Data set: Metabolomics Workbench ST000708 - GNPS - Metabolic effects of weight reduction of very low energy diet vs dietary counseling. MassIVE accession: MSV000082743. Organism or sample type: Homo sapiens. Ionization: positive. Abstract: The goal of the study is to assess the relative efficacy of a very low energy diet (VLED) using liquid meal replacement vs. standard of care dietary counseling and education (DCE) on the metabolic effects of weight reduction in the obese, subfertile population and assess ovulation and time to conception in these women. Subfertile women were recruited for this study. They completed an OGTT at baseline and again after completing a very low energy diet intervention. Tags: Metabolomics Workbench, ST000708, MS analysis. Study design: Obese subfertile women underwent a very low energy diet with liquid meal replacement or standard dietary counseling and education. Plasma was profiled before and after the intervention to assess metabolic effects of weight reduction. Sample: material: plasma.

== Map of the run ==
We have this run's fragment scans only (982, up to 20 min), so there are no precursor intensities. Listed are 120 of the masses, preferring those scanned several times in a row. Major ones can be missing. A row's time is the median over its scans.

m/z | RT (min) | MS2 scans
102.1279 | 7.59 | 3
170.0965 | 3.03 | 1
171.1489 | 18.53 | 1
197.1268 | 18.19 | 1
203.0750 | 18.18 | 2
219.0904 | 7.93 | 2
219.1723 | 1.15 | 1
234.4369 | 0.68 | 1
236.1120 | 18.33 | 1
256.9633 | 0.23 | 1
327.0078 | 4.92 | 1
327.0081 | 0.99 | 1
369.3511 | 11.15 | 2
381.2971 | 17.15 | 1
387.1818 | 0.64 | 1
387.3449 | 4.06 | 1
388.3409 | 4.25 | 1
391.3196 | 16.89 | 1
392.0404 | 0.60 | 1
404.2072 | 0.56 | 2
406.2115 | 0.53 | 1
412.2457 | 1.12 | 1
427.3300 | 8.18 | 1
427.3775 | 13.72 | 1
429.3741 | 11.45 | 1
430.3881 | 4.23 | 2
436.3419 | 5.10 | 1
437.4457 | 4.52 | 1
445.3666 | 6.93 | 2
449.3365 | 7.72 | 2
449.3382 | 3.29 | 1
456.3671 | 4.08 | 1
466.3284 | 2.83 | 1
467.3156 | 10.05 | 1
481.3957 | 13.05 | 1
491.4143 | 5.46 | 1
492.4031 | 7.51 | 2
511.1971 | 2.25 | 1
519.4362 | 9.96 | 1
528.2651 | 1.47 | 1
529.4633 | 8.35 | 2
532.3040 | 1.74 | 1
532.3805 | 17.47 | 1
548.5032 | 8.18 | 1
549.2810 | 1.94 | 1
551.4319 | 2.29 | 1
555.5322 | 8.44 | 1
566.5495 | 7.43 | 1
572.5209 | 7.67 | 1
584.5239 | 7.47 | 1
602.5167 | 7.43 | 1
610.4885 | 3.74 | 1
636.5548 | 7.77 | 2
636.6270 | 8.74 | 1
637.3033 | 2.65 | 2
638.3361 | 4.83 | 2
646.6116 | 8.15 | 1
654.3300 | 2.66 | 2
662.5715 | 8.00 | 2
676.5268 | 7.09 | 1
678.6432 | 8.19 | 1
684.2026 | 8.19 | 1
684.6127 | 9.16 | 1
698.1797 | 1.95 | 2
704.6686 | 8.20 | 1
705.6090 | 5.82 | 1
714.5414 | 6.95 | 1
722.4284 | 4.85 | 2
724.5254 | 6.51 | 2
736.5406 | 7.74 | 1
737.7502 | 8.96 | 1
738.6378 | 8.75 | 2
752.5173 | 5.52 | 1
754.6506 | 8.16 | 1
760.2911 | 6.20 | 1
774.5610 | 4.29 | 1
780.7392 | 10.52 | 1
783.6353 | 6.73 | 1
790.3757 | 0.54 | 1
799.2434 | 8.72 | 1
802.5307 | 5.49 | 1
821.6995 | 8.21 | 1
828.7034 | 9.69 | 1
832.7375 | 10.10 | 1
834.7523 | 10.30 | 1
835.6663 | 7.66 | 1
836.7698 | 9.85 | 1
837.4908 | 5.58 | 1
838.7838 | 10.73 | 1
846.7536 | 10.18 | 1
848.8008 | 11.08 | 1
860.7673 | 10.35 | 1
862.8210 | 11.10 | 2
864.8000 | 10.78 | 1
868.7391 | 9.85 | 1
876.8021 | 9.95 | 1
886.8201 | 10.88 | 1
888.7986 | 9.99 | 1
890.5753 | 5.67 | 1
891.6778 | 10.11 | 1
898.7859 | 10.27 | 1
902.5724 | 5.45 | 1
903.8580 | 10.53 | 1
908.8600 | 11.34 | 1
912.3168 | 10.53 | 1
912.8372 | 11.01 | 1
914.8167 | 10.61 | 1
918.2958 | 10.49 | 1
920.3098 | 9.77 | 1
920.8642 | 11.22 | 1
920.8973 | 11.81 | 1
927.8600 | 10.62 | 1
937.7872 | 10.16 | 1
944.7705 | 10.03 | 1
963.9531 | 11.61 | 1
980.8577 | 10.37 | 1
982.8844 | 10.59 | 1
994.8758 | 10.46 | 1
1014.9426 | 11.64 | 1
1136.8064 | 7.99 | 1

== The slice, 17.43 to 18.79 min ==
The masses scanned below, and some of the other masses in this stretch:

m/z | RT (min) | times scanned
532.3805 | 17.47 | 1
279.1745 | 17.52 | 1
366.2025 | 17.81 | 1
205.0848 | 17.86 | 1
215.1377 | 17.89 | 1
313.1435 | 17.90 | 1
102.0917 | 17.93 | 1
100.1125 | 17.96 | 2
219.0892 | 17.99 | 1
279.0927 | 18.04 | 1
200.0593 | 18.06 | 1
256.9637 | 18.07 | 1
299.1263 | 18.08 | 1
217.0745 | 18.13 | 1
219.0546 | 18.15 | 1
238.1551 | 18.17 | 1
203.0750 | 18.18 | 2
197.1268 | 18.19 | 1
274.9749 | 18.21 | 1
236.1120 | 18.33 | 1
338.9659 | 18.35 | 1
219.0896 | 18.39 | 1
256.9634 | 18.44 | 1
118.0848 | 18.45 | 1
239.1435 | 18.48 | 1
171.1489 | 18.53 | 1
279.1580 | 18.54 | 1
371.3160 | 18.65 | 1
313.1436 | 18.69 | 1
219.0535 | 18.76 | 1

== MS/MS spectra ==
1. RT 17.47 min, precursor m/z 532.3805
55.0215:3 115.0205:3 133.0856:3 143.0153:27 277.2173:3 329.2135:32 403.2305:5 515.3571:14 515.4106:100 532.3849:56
Assigned product ions: 515.3571 C28H51O8+, 403.2305 C20H35O8+. Ion formula probably C28H54NO8+. Some main peaks are unassigned, so the spectrum may be mixed.

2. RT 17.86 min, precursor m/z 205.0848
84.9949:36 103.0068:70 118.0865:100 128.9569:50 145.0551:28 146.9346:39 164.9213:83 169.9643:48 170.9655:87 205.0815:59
Reads as calcium adduct ion (CaC6H17N2O3+). A better scan would help confirm this. Estimated probability 0.69.

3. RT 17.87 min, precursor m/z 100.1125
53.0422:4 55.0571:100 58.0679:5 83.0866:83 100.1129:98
Mass differences fit NH3 to 83.0866. Ion formula C6H14N+; adduct and structure open.

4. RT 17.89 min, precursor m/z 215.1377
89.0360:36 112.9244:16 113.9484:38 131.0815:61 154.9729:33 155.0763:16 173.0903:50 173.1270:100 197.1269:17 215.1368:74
Mass differences fit H2O to 197.1269, C2H2O to 173.1270, C3H6 to 173.0903.

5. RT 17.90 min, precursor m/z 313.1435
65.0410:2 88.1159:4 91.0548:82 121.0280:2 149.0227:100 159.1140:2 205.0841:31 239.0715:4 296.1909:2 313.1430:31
Likely Benzyl butyl phthalate, CCCCOC(=O)c1ccccc1C(=O)OCc1ccccc1 or a close isomer (C19H20O4, [M+H]+). Estimated probability 0.81. Likely class: Benzene and substituted derivatives.
Ranked candidates for C19H20O4 [M+H]+: Benzyl butyl phthalate, CCCCOC(=O)c1ccccc1C(=O)OCc1ccccc1 (0.45); not listed (0.55)

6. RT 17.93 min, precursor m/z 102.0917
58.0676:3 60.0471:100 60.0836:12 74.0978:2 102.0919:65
Ion formula probably C5H12NO+.

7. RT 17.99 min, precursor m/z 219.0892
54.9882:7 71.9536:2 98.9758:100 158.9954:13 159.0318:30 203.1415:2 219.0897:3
Likely metal adduct ion. Estimated probability 0.71.

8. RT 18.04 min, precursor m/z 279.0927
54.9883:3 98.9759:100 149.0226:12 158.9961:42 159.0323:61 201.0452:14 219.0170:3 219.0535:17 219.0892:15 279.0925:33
Likely metal adduct ion. Estimated probability 0.62.

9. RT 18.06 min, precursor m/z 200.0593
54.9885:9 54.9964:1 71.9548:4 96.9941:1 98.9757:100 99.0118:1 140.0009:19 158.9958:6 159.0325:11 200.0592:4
Reads as calcium adduct ion (CaC7H14NO3+). Estimated probability 0.58.

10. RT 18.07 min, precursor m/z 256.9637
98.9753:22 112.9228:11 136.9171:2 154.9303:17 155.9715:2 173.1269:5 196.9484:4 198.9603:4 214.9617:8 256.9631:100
Likely inorganic or metal-containing ion. Estimated probability 0.80.

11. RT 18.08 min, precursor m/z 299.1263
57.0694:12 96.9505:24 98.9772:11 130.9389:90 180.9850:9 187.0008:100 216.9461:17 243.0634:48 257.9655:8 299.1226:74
Mass differences fit C4H8 to 243.0634. Fragments with one fitting formula: 57.0694 C4H9+.

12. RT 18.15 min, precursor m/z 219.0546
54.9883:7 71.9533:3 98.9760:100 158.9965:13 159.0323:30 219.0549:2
Likely metal adduct ion. Estimated probability 0.60.

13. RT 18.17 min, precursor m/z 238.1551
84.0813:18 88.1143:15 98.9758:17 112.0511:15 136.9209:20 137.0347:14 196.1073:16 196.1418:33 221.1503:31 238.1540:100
Mass differences fit C3H6 to 196.1073. Fragments with one fitting formula: 84.0813 C5H10N+. Possible markers: 84.0813 (lysine or pipecolate immonium).

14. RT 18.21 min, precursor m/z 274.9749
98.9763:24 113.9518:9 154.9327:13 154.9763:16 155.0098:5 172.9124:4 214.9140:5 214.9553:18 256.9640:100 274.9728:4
Likely inorganic or metal-containing ion. Estimated probability 0.80.

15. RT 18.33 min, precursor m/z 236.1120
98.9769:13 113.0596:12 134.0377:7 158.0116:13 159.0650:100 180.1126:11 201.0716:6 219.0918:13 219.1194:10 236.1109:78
[M+NH4]+ of C9H14O6; a weak lead is triacetin, CC(=O)OCC(COC(C)=O)OC(C)=O or something close to it. Estimated probability 0.60. Likely class: Carboxylic acids and derivatives.
Ranked candidates for C9H14O6 [M+NH4]+: triacetin, CC(=O)OCC(COC(C)=O)OC(C)=O (0.30); 1,1-diacetyloxypropan-2-yl acetate, CC(=O)OC(C)C(OC(C)=O)OC(C)=O (0.11); 3,3-diacetyloxypropyl acetate, CC(=O)OCCC(OC(C)=O)OC(C)=O (0.04); not listed (0.55)

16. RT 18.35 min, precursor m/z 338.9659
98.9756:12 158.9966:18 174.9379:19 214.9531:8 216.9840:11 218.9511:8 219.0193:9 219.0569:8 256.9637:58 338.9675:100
Likely inorganic or metal-containing ion. Estimated probability 0.80.

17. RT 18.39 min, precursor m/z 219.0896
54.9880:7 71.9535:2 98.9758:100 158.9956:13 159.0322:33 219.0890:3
Likely metal adduct ion. Estimated probability 0.71.

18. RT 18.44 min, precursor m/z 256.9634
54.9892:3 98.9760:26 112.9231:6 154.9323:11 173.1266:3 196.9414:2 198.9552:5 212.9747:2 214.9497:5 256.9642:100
Likely inorganic or metal-containing ion. Estimated probability 0.80.

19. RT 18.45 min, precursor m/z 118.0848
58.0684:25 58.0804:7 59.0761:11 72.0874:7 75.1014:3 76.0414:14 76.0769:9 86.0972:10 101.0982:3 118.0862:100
Ion formula C5H12NO2+; adduct and structure open.

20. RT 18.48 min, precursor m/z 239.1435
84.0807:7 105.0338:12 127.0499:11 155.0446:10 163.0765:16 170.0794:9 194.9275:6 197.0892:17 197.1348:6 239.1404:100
No confident match or formula.

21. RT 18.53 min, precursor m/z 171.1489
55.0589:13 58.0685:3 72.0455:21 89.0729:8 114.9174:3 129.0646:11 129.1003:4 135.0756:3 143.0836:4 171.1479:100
Likely formula C9H18N2O ([M+H]+, ion C9H19N2O+).

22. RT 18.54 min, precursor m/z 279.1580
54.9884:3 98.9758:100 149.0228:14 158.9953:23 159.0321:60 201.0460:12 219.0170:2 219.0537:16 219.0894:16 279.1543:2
Reads as calcium adduct ion (CaC10H27N2O4+). Estimated probability 0.73.

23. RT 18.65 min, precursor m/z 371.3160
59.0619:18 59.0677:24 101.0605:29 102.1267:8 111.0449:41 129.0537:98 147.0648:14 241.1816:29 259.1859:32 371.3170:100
Ion formula probably C22H43O4+. A better scan would help confirm this.

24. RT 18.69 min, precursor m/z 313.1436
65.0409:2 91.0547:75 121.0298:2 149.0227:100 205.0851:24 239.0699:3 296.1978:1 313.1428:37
Peaks explained: 205.0851 C12H13O3+, 149.0227 C8H5O3+, 91.0547 C7H7+. Likely Benzyl butyl phthalate, CCCCOC(=O)c1ccccc1C(=O)OCc1ccccc1 or a close isomer (C19H20O4, [M+H]+). Estimated probability 0.81. Likely class: Benzene and substituted derivatives.
Ranked candidates for C19H20O4 [M+H]+: Benzyl butyl phthalate, CCCCOC(=O)c1ccccc1C(=O)OCc1ccccc1 (0.45); not listed (0.55)

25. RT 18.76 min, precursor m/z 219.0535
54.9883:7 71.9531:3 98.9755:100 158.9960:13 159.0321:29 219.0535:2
Likely metal adduct ion. Estimated probability 0.60.

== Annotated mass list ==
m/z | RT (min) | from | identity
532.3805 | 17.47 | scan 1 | tentatively C28H54NO8+ (the spectrum may be mixed)
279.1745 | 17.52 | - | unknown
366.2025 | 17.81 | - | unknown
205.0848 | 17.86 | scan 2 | probably a calcium adduct ion
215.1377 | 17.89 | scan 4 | unknown
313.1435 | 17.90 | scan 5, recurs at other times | likely Benzyl butyl phthalate or an isomer, C19H20O4 [M+H]+, usually a lab contaminant (perhaps background, or a peak's tail)
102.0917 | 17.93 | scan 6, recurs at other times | tentatively C5H12NO+ (perhaps background, or a peak's tail)
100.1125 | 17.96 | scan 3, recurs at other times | probably C6H14N+ (perhaps background, or a peak's tail)
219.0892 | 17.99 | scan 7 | probably a metal adduct ion
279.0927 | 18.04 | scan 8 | probably a metal adduct ion
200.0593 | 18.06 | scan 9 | probably a calcium adduct ion
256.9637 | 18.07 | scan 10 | probably an inorganic or metal-containing ion
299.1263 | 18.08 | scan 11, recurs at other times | unknown (perhaps background, or a peak's tail)
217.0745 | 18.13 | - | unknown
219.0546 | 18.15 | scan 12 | probably a metal adduct ion
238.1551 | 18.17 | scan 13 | unknown
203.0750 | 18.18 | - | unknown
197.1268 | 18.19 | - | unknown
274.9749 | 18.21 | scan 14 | probably an inorganic or metal-containing ion
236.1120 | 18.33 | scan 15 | tentatively triacetin or an isomer, C9H14O6 [M+NH4]+
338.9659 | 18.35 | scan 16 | probably an inorganic or metal-containing ion
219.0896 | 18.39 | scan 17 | probably a metal adduct ion
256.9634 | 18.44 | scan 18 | probably an inorganic or metal-containing ion
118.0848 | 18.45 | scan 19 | probably C5H12NO2+
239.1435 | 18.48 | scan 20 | unknown
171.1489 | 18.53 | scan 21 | probably C9H18N2O [M+H]+
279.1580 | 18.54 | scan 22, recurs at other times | probably a calcium adduct ion (perhaps background, or a peak's tail)
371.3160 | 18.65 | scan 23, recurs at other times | tentatively C22H43O4+ (perhaps background, or a peak's tail)
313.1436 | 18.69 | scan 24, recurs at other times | likely Benzyl butyl phthalate or an isomer, C19H20O4 [M+H]+, usually a lab contaminant (perhaps background, or a peak's tail)
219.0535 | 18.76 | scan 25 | probably a metal adduct ion